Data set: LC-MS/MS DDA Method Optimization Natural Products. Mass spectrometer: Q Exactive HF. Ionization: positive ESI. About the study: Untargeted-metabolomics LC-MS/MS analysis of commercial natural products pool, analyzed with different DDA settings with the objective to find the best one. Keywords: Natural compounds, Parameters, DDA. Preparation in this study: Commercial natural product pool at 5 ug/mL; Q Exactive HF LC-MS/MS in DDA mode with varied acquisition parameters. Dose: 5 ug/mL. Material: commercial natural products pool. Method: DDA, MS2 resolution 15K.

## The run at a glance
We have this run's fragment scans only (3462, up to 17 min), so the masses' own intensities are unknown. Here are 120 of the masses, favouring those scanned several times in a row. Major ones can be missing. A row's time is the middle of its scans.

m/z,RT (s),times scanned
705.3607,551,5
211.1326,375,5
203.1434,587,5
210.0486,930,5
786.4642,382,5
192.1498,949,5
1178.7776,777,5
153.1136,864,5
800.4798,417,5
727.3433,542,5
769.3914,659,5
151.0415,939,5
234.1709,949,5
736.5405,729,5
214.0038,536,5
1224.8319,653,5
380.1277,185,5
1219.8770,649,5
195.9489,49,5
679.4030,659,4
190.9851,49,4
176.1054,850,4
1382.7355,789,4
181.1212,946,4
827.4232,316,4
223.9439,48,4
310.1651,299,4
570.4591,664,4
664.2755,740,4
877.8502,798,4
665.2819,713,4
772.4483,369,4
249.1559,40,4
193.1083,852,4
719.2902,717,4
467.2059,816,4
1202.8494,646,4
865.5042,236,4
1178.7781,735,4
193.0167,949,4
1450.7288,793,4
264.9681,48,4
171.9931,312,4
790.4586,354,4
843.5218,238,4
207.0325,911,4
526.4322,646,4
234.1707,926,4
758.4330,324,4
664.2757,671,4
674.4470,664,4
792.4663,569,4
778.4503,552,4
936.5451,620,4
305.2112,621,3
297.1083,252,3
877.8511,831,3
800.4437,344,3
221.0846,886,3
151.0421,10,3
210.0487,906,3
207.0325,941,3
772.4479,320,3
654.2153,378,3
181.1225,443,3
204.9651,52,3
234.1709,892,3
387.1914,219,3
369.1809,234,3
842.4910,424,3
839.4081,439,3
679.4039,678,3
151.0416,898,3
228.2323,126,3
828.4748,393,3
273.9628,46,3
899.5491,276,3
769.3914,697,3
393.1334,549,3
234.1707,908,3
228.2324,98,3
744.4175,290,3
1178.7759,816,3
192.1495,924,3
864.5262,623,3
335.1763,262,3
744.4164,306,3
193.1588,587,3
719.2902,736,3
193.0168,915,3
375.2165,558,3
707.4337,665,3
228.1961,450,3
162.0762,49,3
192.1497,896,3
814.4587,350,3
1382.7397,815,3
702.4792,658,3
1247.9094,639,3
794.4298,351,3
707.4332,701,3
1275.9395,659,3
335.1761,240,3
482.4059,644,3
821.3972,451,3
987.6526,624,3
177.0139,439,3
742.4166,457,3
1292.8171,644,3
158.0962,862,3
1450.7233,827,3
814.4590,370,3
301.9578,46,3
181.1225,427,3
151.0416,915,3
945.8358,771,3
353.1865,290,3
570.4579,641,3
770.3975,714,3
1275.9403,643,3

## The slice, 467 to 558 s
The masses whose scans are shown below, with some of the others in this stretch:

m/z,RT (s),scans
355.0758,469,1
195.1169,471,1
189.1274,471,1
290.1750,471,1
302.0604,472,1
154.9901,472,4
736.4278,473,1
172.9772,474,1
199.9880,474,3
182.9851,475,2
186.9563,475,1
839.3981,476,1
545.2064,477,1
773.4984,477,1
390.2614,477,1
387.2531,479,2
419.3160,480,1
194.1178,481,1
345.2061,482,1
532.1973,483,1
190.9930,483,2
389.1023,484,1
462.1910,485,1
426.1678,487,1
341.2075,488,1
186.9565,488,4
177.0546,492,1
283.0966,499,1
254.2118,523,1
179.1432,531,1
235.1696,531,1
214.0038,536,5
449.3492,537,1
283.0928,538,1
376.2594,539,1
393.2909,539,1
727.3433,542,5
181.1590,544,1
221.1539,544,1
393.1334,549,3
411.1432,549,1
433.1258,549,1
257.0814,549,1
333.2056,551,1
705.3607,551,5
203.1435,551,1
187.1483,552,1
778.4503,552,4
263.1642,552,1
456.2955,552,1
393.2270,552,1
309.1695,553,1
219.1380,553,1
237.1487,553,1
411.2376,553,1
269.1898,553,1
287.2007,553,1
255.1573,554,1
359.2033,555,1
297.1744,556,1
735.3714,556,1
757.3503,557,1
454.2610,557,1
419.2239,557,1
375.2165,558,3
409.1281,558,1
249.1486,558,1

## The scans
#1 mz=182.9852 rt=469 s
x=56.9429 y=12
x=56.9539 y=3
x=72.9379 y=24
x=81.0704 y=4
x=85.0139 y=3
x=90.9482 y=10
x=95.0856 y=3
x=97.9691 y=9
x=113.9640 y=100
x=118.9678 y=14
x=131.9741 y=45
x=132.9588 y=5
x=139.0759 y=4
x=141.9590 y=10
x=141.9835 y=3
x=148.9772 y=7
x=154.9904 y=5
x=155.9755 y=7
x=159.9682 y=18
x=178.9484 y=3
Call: Reads as inorganic or metal-containing ion. Estimated probability 0.80.

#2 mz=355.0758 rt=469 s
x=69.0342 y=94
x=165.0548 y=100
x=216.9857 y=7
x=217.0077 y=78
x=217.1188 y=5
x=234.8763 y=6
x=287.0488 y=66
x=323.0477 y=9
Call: Low-mass fragments fit 69.0342 C4H5O+. Ranked ion formulas (unconfirmed): C12H16N2NaO9+, score 0.11; C13H20N2NaO4S2+, score 0.08. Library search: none.

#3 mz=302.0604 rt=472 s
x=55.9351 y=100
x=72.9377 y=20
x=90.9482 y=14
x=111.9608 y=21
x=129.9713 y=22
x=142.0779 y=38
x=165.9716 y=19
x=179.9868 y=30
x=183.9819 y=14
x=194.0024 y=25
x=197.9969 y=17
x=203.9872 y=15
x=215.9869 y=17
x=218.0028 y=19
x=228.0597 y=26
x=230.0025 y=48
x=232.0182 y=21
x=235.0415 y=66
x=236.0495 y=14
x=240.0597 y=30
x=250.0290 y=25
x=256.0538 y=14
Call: Likely iron adduct ion: FeC15H18O3+. Estimated probability 0.80.

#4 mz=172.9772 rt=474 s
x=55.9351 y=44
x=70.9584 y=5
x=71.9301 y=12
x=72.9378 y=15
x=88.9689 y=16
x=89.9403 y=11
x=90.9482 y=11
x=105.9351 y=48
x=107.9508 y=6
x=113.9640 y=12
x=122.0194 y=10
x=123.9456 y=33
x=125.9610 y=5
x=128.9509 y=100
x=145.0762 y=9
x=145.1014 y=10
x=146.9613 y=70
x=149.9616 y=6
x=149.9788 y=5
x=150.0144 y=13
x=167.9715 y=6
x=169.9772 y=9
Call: Reads as inorganic or metal-containing ion. Estimated probability 0.80.

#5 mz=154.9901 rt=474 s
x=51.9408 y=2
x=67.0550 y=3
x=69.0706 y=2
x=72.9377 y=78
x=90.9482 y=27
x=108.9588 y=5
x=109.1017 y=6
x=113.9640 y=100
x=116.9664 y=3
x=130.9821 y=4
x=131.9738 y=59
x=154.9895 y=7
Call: Reads as inorganic or metal-containing ion. Estimated probability 0.80.

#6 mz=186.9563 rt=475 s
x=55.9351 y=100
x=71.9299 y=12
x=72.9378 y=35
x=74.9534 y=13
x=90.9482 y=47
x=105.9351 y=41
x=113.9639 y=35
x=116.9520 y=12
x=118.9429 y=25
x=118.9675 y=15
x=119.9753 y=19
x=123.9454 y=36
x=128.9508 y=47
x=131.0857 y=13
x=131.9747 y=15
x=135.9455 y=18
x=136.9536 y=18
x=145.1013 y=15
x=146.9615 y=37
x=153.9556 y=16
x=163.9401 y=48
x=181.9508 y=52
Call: Reads as inorganic or metal-containing ion. Estimated probability 0.80.

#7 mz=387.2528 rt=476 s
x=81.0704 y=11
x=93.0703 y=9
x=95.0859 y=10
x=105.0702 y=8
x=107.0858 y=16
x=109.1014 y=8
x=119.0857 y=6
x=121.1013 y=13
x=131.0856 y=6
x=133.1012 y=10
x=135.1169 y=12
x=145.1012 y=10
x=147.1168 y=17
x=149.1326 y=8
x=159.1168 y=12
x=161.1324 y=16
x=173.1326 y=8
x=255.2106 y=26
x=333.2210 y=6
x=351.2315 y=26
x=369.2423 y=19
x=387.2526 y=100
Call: Putatively Bufalin (C24H34O4, [M+H]+): CC12CCC(O)CC1CCC1C2CCC2(C)C(c3ccc(=O)oc3)CCC12O. Belongs to Lipids and lipid-like molecules > Steroids and steroid derivatives.

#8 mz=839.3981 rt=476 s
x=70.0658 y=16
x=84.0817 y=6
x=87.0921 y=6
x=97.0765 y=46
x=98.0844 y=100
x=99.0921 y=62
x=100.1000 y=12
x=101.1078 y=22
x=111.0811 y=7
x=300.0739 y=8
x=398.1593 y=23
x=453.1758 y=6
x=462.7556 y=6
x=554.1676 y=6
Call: Assigned product ions: 101.1078 C5H13N2+, 99.0921 C5H11N2+, 97.0765 C5H9N2+, 70.0658 C4H8N+. Ion formula probably C45H55N6O10+. Estimated probability 0.77.

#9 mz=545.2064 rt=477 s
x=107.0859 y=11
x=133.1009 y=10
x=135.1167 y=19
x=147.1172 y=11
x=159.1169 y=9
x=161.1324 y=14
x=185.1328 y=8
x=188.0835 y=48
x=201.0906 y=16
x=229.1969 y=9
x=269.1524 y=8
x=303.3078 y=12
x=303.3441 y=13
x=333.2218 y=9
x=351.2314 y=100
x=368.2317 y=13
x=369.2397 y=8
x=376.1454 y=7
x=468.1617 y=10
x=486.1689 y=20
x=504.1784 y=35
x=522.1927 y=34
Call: Low-mass fragments fit 161.1324 C12H17+, 147.1172 C11H15+, 135.1167 C10H15+, 133.1009 C10H13+, 107.0859 C8H11+. No formula scored well. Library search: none.

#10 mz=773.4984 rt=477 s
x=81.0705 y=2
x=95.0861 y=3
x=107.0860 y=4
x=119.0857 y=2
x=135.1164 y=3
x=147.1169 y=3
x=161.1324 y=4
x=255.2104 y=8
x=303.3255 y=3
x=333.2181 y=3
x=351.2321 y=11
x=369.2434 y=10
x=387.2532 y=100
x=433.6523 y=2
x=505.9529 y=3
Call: Comes out with scan 7, and the two masses fit one molecule, C24H34O4, as [M+H]+ there and [2M+H]+ here. That would make the ion C48H69O8+.

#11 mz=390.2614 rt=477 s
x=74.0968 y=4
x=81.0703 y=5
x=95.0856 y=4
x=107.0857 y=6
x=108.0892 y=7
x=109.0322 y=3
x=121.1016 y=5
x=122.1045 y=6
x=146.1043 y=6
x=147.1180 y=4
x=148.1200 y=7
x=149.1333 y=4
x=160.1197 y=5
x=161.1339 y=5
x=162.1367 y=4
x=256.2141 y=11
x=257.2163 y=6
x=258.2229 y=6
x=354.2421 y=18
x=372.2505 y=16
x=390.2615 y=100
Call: Precursor loses H2O to 372.2505. Ion formula probably C21H37NNaO4+. Estimated probability 0.55.

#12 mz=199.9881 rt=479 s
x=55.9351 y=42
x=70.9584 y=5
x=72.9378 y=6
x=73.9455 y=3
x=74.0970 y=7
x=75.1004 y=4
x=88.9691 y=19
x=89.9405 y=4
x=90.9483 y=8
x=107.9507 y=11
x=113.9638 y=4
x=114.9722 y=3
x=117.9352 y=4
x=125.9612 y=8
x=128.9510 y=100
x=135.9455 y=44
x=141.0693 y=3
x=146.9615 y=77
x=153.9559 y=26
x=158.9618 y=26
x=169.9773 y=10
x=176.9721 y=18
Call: Reads as inorganic or metal-containing ion. Estimated probability 0.80.

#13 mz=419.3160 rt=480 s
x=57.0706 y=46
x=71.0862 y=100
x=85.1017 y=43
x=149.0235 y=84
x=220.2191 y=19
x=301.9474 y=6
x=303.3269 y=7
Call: Likely formula C26H42O4 ([M+H]+, ion C26H43O4+). Estimated probability 0.97. Likely class: Benzene and substituted derivatives.

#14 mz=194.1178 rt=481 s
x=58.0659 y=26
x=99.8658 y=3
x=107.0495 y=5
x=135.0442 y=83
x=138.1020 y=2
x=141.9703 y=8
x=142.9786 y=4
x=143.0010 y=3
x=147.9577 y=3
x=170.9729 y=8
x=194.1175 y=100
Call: Precursor loses C3H9N to 135.0442. Tentatively (4-carboxyphenyl)methyl-trimethylazanium, C[N+](C)(C)Cc1ccc(C(=O)O)cc1 (C11H16NO2, [M]+). Estimated probability 0.56.
Chance of each structure for C11H16NO2 [M]+:
(4-carboxyphenyl)methyl-trimethylazanium, C[N+](C)(C)Cc1ccc(C(=O)O)cc1, p=56%
(3-carboxyphenyl)methyl-trimethylazanium, C[N+](C)(C)Cc1cccc(C(=O)O)c1, p=6%
none of these, p=38%

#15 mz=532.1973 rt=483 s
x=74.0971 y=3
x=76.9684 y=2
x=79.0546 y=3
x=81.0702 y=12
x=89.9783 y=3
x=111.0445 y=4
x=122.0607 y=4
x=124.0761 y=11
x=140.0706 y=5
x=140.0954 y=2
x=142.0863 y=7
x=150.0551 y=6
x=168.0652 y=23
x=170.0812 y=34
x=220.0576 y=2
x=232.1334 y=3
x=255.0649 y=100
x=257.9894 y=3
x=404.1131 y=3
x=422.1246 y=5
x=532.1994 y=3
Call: Low-mass fragments fit 170.0812 C8H12NO3+, 142.0863 C7H12NO2+, 124.0761 C7H10NO+, 81.0702 C6H9+. Ranked ion formulas (unconfirmed): C30H30NO8+, score 0.73. If right, neutral C30H29NO8, [M+H]+. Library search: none.

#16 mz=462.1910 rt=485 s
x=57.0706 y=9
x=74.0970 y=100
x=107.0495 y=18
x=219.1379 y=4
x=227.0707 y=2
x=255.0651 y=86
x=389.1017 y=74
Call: Low-mass fragments fit 107.0495 C7H7O+, 74.0970 C4H12N+. Ranked ion formulas (unconfirmed): C27H28NO6+, score 0.87. If right, neutral C27H27NO6, [M+H]+. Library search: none.

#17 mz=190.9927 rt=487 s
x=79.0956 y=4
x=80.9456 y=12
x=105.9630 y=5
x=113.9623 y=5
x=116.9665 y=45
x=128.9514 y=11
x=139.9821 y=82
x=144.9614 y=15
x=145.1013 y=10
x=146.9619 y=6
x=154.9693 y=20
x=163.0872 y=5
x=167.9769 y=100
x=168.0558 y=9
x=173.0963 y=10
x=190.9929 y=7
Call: Reads as inorganic or metal-containing ion. Estimated probability 0.80.

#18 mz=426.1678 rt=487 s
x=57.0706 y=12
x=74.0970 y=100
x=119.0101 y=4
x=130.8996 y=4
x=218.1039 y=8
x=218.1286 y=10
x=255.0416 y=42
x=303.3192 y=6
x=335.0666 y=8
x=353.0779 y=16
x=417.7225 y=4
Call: Low-mass fragments fit 74.0970 C4H12N+, 57.0706 C4H9+. No formula scored well. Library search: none.

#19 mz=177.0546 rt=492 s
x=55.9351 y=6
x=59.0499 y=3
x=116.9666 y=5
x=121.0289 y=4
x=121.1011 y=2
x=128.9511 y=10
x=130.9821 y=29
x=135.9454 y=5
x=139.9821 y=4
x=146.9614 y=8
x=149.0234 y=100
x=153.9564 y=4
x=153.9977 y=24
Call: Precursor loses C2H4 to 149.0234. Assigned ions: 149.0234 C8H5O3+, 121.0289 C7H5O2+. Tentatively Monoethyl phthalate, CCOC(=O)c1ccccc1C(=O)O (C10H10O4, [M+H-H2O]+). Estimated probability 0.61.
Chance of each structure for C10H10O4 [M+H-H2O]+:
Monoethyl phthalate, CCOC(=O)c1ccccc1C(=O)O, p=61%
none of these, p=39%

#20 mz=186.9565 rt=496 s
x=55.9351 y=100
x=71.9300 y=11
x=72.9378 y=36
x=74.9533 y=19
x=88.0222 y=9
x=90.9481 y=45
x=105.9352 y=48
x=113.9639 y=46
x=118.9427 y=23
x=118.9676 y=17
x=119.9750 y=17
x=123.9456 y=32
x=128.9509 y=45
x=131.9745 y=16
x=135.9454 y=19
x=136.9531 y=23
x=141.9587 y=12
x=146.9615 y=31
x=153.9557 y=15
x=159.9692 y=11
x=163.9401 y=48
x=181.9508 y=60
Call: Reads as inorganic or metal-containing ion. Estimated probability 0.80.

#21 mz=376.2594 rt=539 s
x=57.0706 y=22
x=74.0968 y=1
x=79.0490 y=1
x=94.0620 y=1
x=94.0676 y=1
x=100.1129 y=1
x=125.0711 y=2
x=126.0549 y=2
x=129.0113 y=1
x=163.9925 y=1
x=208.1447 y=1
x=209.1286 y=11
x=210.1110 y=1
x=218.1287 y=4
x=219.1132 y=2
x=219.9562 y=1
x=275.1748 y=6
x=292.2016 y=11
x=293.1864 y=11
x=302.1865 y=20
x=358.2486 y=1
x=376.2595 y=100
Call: Composition C21H34N3O3+; not identified further. Estimated probability 0.97. Likely class: Benzene and substituted derivatives.

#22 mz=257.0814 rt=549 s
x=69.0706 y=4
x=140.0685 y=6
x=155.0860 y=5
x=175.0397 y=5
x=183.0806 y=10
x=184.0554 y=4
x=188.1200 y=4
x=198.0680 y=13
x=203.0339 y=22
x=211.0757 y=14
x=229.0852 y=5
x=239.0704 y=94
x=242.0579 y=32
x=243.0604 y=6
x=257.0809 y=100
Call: Fragment formulas: 239.0704 C15H11O3+, 211.0757 C14H11O2+, 203.0339 C11H7O4+, 183.0806 C13H11O+, 175.0397 C10H7O3+, 155.0860 C12H11+. Composition C15H13O4+; not identified further. Estimated probability 1.00.

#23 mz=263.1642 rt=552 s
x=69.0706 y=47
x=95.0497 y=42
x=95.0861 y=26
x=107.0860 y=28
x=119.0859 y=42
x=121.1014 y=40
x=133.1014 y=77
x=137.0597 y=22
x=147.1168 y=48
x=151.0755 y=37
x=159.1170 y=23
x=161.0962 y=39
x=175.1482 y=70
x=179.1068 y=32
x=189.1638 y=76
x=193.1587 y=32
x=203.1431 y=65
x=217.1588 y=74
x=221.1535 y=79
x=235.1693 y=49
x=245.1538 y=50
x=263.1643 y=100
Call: Composition C16H23O3+; not identified further. Estimated probability 1.00.

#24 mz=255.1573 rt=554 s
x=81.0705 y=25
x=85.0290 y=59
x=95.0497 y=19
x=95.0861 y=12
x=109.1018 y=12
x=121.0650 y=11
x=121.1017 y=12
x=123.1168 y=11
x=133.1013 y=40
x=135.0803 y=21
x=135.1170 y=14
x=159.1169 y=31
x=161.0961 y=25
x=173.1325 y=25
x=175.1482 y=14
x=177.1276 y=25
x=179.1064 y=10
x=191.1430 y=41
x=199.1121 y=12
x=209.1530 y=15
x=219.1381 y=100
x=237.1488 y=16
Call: Precursor loses CH2O2 to 209.1530. Low-mass fragments fit 135.1170 C10H15+, 135.0803 C9H11O+, 133.1013 C10H13+, 123.1168 C9H15+, 121.0650 C8H9O+. No formula scored well. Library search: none.

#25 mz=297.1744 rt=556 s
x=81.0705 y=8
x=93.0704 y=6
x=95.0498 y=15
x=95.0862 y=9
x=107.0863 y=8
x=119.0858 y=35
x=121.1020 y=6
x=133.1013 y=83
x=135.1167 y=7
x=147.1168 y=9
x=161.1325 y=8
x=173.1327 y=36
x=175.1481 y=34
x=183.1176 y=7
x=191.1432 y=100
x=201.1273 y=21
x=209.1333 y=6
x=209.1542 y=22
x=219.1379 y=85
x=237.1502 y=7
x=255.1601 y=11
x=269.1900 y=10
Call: Low-mass fragments fit 173.1327 C13H17+, 133.1013 C10H13+, 119.0858 C9H11+, 95.0862 C7H11+, 95.0498 C6H7O+. No formula scored well. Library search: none.

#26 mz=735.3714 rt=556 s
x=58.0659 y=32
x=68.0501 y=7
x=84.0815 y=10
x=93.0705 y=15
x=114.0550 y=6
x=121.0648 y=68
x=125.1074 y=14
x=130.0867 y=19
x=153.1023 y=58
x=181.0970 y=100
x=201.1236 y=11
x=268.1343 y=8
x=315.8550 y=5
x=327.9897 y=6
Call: Composition C38H51N6O9+; not identified further. Estimated probability 0.97. Likely class: Peptidomimetics.

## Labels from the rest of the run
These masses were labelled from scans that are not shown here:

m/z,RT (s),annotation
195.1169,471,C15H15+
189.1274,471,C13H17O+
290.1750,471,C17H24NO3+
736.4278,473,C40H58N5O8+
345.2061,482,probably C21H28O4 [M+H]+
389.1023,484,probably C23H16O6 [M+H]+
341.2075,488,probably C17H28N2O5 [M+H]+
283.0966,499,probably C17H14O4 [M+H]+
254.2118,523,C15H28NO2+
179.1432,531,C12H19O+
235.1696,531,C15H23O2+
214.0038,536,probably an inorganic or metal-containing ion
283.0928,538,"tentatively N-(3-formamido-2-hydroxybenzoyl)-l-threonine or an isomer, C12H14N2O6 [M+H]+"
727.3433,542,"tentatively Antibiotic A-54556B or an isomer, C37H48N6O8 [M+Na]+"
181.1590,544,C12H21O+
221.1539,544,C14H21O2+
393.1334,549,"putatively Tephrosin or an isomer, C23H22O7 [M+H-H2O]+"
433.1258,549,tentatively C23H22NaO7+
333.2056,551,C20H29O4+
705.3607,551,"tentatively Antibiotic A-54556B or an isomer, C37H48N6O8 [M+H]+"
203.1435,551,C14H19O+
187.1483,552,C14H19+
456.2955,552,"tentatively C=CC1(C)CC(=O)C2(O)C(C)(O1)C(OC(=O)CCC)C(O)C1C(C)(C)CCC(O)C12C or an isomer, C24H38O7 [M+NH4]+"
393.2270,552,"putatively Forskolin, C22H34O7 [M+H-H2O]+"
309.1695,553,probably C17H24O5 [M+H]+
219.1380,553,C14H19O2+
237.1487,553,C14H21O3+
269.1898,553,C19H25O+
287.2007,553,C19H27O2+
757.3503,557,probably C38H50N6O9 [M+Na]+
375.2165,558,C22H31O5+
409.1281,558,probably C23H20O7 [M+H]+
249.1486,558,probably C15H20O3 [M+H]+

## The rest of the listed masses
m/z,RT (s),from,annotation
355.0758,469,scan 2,unassigned
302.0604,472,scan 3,probably an iron adduct ion
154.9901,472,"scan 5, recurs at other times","probably an inorganic or metal-containing ion (perhaps background, or a peak's tail)"
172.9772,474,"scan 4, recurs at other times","probably an inorganic or metal-containing ion (perhaps background, or a peak's tail)"
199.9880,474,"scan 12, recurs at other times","probably an inorganic or metal-containing ion (perhaps background, or a peak's tail)"
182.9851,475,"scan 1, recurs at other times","probably an inorganic or metal-containing ion (perhaps background, or a peak's tail)"
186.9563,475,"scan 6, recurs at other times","probably an inorganic or metal-containing ion (perhaps background, or a peak's tail)"
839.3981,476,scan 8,tentatively C45H55N6O10+
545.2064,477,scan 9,unassigned
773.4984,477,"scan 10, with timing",probably [2M+H]+ of the molecule that gives 387.2531 (putatively Bufalin)
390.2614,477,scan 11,tentatively C21H37NNaO4+
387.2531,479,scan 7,"putatively Bufalin, C24H34O4 [M+H]+"
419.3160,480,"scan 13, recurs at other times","probably C26H42O4 [M+H]+ (perhaps background, or a peak's tail)"
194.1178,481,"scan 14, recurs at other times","tentatively (4-carboxyphenyl)methyl-trimethylazanium, C11H16NO2 [M]+, usually a lab contaminant (perhaps background, or a peak's tail)"
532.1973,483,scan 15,unassigned
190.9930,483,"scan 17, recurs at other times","probably an inorganic or metal-containing ion (perhaps background, or a peak's tail)"
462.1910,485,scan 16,unassigned
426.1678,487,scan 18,unassigned
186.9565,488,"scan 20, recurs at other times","probably an inorganic or metal-containing ion (perhaps background, or a peak's tail)"
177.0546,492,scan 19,"tentatively Monoethyl phthalate, C10H10O4 [M+H-H2O]+, usually a lab contaminant"
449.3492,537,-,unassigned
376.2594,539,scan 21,C21H34N3O3+
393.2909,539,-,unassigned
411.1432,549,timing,probably [M+H]+ of the molecule that gives 393.1334 (putatively Tephrosin or an isomer)
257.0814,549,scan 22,C15H13O4+
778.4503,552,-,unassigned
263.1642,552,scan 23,C16H23O3+
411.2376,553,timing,probably [M+H]+ of the molecule that gives 393.2270 (putatively Forskolin)
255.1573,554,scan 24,unassigned
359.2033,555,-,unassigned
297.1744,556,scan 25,unassigned
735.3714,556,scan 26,C38H51N6O9+
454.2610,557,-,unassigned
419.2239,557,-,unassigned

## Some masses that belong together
- At 479 s, 2 masses probably come from one molecule, putatively Bufalin (C24H34O4): 387.2531 [M+H]+ and 773.4984 [2M+H]+.
- At 549 s, 2 masses probably come from one molecule, putatively Tephrosin or an isomer (C23H22O7): 393.1334 [M+H-H2O]+ and 411.1432 [M+H]+.
- At 552 s, 2 masses probably come from one molecule, putatively Forskolin (C22H34O7): 393.2270 [M+H-H2O]+ and 411.2376 [M+H]+.